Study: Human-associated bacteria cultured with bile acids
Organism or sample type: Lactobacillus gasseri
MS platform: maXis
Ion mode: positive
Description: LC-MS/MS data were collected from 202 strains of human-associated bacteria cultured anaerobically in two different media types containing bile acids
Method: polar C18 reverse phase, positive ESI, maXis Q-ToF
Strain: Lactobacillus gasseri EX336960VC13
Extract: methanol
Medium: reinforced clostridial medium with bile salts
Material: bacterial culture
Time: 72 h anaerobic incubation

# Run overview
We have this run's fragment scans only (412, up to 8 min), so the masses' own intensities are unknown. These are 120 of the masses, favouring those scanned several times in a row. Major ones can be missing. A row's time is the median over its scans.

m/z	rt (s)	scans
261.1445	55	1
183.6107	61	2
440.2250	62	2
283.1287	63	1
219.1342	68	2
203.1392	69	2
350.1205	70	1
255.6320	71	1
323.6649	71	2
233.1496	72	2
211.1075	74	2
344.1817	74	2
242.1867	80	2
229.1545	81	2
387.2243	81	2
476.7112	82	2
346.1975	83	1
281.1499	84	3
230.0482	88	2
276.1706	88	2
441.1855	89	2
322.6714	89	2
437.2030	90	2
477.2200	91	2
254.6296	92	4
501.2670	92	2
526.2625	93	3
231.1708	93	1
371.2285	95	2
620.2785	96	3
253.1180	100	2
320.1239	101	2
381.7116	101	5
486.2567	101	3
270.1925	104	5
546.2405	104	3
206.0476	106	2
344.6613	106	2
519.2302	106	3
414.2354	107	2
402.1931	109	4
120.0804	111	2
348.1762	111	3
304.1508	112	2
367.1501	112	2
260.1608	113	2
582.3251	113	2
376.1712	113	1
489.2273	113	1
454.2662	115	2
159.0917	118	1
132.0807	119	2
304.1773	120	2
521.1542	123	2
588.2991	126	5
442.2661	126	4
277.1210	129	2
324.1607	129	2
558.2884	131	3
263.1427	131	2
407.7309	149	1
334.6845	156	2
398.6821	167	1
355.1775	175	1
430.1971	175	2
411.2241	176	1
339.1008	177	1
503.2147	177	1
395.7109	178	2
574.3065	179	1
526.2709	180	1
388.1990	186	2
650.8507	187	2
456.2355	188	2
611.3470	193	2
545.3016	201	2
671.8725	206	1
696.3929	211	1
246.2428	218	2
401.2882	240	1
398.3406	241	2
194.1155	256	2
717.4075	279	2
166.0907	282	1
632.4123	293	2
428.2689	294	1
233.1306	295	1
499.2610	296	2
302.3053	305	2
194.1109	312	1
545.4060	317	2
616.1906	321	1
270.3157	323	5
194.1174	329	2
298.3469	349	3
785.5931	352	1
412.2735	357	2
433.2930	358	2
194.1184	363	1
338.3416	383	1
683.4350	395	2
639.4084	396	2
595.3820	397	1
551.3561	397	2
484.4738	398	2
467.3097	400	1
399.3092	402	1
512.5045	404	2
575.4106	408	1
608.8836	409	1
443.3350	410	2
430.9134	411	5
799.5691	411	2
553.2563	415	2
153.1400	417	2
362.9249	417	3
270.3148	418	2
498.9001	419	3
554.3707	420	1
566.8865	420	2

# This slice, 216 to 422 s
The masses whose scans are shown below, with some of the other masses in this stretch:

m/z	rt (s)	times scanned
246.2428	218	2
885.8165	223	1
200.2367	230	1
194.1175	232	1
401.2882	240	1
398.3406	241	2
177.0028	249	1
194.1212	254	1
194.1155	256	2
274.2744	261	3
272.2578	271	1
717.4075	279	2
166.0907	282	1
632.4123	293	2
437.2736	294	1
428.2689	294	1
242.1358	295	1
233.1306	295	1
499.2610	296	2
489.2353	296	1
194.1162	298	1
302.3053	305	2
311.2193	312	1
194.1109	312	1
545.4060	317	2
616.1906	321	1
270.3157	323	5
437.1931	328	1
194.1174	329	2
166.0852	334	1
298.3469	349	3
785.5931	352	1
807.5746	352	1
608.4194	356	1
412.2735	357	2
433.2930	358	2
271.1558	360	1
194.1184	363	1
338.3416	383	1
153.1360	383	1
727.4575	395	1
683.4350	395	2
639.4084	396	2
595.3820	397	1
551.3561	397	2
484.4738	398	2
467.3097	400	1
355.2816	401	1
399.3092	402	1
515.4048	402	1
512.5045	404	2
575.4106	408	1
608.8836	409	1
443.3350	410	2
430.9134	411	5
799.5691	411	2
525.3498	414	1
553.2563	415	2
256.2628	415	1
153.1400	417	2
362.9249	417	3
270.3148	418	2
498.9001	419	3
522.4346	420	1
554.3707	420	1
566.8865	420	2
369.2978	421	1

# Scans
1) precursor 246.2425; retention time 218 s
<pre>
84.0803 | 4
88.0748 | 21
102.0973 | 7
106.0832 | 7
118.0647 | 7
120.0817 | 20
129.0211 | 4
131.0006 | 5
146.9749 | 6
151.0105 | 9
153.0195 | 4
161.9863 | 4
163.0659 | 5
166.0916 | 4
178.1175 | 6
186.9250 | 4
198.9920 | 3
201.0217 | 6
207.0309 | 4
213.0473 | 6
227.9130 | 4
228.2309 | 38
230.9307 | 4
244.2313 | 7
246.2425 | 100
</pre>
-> Ion formula C14H32NO2+; adduct and structure open.

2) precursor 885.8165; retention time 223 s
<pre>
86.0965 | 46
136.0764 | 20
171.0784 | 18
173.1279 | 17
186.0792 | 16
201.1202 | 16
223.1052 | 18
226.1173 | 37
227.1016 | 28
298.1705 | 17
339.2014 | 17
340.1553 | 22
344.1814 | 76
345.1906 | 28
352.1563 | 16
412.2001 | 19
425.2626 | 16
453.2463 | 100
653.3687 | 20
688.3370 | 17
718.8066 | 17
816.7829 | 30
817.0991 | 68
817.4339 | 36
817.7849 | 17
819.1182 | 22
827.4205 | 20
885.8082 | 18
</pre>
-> Low-mass fragments fit 136.0764 C8H10NO+, 86.0965 C5H12N+. Commonly read as 136.0764 (tyrosine immonium), 86.0965 (leucine or isoleucine immonium), though other structures fit. No formula scored well. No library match.

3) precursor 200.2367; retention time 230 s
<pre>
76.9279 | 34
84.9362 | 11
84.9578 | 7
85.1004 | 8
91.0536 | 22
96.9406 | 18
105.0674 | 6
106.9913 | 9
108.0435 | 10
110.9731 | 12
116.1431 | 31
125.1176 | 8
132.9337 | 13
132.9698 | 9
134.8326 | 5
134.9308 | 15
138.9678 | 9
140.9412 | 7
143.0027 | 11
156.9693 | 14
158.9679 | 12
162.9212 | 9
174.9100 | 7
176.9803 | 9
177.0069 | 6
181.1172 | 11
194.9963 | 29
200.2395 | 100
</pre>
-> Low-mass fragments fit 116.1431 C7H18N+, 85.1004 C6H13+. No formula scored well. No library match.

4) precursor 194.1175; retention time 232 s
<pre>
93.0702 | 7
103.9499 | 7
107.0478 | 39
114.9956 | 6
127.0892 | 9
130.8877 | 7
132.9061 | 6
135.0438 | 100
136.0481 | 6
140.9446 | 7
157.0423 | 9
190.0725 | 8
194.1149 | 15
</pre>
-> Ion formula C11H16NO2+; adduct and structure open. This scan alone may not settle the call.
Candidates, with the chance of each:
  (4-carboxyphenyl)methyl-trimethylazanium, C[N+](C)(C)Cc1ccc(C(=O)O)cc1 as [M]+: 0.13
  2-phenyl-2-(trimethylazaniumyl)acetate, C[N+](C)(C)C(C(=O)[O-])c1ccccc1 as [M+H]+: 0.03
  C[N+](C)(C)CC(=O)c1ccc(O)cc1 as [M]+ (in silico): 0.03
  other: 0.81
Annotated peaks:
  135.0438: C8H7O2+ (loss of C3H9N)
  93.0702: C7H9+

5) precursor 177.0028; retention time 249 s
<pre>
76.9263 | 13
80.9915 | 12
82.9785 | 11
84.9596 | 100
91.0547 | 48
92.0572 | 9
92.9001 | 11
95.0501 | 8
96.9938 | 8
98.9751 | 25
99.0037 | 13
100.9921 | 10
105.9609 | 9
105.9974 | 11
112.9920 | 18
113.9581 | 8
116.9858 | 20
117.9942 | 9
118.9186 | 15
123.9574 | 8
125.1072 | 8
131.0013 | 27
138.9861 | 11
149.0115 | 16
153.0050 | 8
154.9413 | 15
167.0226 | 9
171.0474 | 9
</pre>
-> No formula scored well. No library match.

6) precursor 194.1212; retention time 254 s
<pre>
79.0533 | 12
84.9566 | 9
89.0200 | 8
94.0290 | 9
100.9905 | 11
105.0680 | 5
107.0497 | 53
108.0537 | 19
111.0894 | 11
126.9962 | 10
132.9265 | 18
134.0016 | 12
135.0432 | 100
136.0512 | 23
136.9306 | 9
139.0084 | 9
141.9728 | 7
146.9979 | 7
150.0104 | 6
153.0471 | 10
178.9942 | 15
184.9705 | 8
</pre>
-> No formula scored well. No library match.

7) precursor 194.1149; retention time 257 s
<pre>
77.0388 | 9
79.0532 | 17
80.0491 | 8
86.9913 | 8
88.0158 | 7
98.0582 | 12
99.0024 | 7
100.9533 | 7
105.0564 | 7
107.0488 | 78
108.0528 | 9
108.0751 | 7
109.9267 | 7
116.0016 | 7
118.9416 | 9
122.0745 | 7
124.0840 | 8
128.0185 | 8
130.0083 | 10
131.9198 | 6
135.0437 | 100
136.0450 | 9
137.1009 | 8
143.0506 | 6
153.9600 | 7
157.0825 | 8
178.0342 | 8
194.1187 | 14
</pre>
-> No formula scored well. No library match.

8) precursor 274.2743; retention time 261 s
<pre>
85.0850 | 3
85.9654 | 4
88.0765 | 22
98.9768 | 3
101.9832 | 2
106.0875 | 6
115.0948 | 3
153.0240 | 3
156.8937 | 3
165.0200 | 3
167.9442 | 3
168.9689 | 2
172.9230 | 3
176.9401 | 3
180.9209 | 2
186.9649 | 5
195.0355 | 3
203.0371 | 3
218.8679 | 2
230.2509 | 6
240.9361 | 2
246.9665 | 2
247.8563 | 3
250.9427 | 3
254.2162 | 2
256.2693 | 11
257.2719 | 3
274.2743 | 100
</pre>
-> Ion formula C16H36NO2+; adduct and structure open.

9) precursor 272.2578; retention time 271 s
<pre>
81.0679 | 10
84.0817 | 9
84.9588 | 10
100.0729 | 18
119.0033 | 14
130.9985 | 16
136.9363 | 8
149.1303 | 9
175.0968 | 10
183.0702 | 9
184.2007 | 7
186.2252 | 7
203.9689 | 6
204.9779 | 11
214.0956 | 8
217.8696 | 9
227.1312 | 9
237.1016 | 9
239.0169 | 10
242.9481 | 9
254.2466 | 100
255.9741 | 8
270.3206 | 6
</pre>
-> Best ion formula, uncertain: C16H34NO2+.
Annotated peaks:
  254.2466: C16H32NO+ (loss of H2O)
  84.0817: C5H10N+

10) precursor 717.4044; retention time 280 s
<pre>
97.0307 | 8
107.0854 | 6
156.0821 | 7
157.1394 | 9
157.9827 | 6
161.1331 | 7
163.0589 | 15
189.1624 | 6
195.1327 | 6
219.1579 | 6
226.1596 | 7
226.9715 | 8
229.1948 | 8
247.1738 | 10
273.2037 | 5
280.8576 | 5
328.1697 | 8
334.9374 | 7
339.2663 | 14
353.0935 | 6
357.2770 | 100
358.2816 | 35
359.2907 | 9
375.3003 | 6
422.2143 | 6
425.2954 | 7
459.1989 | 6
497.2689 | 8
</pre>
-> Likely formula C36H60O14 ([M+H]+, ion C36H61O14+). This scan alone may not settle the call.
Annotated peaks:
  357.2770: C24H37O2+
  353.0935: C9H21O14+
  339.2663: C24H35O+
  229.1948: C17H25+
  219.1579: C11H23O4+
  161.1331: C12H17+
  107.0854: C8H11+

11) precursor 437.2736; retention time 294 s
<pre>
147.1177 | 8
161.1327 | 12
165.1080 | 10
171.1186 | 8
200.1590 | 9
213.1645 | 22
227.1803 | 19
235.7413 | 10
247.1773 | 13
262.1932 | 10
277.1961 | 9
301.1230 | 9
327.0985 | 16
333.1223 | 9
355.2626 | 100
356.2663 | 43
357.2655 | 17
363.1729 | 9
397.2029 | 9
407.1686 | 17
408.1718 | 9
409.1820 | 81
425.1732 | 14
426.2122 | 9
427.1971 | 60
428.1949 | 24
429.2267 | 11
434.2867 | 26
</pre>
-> Best ion formula, uncertain: C25H41O4S+. This scan alone may not settle the call. Much of the strong signal is not assigned to this ion.

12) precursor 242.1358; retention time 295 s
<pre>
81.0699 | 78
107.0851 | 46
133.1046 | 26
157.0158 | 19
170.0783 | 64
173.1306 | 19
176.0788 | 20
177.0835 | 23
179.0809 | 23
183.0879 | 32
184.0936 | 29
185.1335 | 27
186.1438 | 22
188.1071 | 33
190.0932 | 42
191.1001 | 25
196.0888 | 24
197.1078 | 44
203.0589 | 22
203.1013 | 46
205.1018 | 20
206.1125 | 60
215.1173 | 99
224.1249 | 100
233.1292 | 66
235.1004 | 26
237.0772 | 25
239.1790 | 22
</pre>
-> Losses from the precursor: H2O to 224.1249. No formula scored well. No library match.

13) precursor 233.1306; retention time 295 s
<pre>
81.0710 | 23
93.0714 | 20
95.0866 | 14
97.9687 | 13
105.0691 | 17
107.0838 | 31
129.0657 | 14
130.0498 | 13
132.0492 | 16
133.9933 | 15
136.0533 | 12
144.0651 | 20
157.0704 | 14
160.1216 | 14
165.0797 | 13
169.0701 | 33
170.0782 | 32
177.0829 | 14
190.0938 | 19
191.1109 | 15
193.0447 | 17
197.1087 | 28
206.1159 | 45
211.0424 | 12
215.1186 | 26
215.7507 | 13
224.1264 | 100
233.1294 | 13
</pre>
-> Losses from the precursor: 2 H2O to 197.1087. Low-mass fragments fit 129.0657 C5H9N2O2+, 105.0691 C8H9+. No formula scored well. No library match.

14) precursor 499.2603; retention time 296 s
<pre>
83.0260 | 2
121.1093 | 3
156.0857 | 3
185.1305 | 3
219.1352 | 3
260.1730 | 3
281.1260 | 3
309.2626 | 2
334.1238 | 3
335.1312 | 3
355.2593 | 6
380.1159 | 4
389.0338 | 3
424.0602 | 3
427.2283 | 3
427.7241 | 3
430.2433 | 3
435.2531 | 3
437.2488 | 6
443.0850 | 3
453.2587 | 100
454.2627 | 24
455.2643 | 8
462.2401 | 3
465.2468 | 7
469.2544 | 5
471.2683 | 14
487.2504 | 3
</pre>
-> Formula candidates: C28H39N2O4S+, score 0.11. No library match.

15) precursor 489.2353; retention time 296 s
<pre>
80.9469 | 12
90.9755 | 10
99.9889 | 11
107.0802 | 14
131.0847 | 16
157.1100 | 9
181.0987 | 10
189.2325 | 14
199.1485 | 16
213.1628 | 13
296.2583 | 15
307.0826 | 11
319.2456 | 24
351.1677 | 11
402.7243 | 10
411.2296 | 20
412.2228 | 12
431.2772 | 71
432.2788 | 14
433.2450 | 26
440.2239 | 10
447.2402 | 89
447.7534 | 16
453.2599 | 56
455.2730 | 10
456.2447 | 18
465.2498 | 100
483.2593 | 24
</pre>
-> Losses from the precursor: HCl to 453.2599. Low-mass fragments fit 131.0847 C10H11+. No formula scored well. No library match.

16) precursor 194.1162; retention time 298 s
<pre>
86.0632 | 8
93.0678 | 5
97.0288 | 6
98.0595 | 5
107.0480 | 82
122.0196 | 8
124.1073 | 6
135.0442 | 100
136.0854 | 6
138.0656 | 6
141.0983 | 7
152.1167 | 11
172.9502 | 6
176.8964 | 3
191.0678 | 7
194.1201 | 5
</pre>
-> Low-mass fragments fit 138.0656 C6H8N3O+, 97.0288 C5H5O2+. No formula scored well. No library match.

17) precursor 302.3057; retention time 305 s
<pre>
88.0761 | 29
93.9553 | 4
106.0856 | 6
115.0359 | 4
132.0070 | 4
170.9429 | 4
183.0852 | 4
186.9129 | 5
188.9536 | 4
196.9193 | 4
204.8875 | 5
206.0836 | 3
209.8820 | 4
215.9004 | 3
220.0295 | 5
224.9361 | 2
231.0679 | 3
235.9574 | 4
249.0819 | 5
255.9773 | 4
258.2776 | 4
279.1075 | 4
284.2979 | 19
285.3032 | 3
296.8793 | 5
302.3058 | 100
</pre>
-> Ion formula C18H40NO2+; adduct and structure open.

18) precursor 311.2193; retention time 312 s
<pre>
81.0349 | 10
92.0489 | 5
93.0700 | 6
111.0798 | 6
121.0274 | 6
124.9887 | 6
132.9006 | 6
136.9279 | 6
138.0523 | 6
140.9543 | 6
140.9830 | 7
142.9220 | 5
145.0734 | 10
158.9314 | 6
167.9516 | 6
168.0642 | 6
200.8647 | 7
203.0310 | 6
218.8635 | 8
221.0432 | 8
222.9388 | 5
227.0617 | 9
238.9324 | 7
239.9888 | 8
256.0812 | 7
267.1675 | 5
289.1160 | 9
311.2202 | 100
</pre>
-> Best ion formula, uncertain: C16H32NaO4+. This ion alone may not settle the call.

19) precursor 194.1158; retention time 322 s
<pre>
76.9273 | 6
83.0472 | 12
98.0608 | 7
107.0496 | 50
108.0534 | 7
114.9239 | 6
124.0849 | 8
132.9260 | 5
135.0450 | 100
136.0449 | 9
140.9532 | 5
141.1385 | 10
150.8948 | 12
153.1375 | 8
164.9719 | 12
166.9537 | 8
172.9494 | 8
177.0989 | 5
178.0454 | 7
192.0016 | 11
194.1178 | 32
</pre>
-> Low-mass fragments fit 98.0608 C5H8NO+. No formula scored well. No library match.

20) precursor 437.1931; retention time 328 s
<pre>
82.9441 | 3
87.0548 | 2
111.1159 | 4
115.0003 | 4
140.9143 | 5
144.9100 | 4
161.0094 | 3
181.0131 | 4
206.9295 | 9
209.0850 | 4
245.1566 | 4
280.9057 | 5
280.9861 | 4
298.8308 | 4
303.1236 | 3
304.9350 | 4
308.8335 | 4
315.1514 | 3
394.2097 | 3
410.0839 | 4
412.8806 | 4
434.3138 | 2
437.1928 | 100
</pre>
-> Best ion formula, uncertain: C24H30NaO6+. This scan alone may not settle the call.

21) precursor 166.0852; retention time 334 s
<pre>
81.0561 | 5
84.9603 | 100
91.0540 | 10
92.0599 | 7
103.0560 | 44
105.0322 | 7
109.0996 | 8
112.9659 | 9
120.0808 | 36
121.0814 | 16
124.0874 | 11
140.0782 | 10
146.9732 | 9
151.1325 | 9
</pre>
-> Best ion formula, uncertain: C9H12NO2+. This scan alone may not settle the call. Much of the strong signal is not assigned to this ion.

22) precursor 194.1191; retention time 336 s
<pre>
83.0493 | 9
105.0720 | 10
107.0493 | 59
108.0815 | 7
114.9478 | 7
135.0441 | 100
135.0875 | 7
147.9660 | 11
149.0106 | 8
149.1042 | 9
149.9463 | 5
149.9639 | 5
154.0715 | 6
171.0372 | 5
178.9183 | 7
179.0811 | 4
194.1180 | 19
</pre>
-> Low-mass fragments fit 108.0815 C7H10N+, 107.0493 C7H7O+, 83.0493 C5H7O+. No formula scored well. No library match.

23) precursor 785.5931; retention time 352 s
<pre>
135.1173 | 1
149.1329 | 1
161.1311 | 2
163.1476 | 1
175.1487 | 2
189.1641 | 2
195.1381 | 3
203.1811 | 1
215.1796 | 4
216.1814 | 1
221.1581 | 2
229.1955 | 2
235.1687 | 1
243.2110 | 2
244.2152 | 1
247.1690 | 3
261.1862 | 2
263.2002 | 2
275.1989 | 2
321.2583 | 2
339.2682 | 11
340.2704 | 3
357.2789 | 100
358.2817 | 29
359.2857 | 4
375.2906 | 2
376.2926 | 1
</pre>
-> Ion formula C48H81O8+; adduct and structure open.
Annotated peaks:
  357.2789: C24H37O2+
  339.2682: C24H35O+
  215.1796: C16H23+

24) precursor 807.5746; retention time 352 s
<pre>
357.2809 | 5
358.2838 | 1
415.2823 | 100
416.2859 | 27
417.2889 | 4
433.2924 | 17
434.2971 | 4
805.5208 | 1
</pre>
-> Ion formula C48H80NaO8+; adduct and structure open.
Annotated peaks:
  357.2809: C24H37O2+

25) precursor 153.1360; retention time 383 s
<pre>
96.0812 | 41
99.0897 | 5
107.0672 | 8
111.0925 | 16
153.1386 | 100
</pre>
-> Ion formula C9H17N2+; adduct and structure open.
Annotated peaks:
  153.1386: precursor
  111.0925: C6H11N2+ (loss of C3H6)
  96.0812: C6H10N+ (loss of C3H7N)

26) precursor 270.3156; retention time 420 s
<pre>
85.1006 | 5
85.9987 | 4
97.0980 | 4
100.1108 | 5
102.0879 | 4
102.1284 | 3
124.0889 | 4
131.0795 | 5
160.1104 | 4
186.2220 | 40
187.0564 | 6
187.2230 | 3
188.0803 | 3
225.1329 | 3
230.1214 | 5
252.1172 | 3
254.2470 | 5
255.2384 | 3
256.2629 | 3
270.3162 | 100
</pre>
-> Ion formula C18H40N+; adduct and structure open. Class: Organonitrogen compounds.
Annotated peaks:
  270.3162: precursor
  186.2220: C12H28N+ (loss of C6H12)
  102.1284: C6H16N+
  85.1006: C6H13+

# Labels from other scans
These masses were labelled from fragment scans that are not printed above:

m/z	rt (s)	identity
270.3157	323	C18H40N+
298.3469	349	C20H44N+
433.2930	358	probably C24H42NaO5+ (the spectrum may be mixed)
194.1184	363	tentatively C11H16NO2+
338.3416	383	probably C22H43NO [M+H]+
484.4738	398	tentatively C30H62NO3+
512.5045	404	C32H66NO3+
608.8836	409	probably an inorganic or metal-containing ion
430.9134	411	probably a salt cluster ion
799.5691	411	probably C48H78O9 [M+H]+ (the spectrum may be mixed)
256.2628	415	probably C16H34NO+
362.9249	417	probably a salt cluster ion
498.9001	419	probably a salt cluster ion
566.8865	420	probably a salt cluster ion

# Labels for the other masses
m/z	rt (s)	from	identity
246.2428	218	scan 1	probably C14H32NO2+
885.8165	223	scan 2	unassigned
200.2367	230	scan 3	unassigned
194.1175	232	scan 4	probably C11H16NO2+
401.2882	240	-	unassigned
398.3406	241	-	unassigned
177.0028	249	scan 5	unassigned
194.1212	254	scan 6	unassigned
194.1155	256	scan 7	unassigned
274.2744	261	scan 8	probably C16H36NO2+
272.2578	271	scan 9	tentatively C16H34NO2+
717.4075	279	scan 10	probably C36H60O14 [M+H]+
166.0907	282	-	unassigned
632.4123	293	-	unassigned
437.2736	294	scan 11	tentatively C25H41O4S+ (the spectrum may be mixed)
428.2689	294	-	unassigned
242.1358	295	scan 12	unassigned
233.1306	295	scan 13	unassigned
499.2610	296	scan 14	unassigned
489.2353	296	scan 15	unassigned
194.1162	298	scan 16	unassigned
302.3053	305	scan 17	probably C18H40NO2+
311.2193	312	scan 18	tentatively C16H32NaO4+
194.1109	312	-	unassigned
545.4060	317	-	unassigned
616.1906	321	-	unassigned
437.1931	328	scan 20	tentatively C24H30NaO6+
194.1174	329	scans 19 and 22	unassigned
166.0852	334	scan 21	tentatively C9H12NO2+ (the spectrum may be mixed)
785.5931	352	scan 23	C48H81O8+
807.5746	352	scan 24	C48H80NaO8+
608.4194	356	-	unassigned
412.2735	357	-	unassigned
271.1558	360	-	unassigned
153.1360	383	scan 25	C9H17N2+
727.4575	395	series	probably an ethoxylated polymer, one of a series with steps of C2H4O
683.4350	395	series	probably an ethoxylated polymer, one of a series with steps of C2H4O
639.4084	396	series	probably an ethoxylated polymer, one of a series with steps of C2H4O
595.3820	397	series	probably an ethoxylated polymer, one of a series with steps of C2H4O
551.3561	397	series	probably an ethoxylated polymer, one of a series with steps of C2H4O
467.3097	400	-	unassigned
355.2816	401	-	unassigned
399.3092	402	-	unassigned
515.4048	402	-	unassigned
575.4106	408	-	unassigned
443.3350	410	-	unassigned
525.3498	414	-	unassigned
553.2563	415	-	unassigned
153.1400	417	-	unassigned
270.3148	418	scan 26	C18H40N+
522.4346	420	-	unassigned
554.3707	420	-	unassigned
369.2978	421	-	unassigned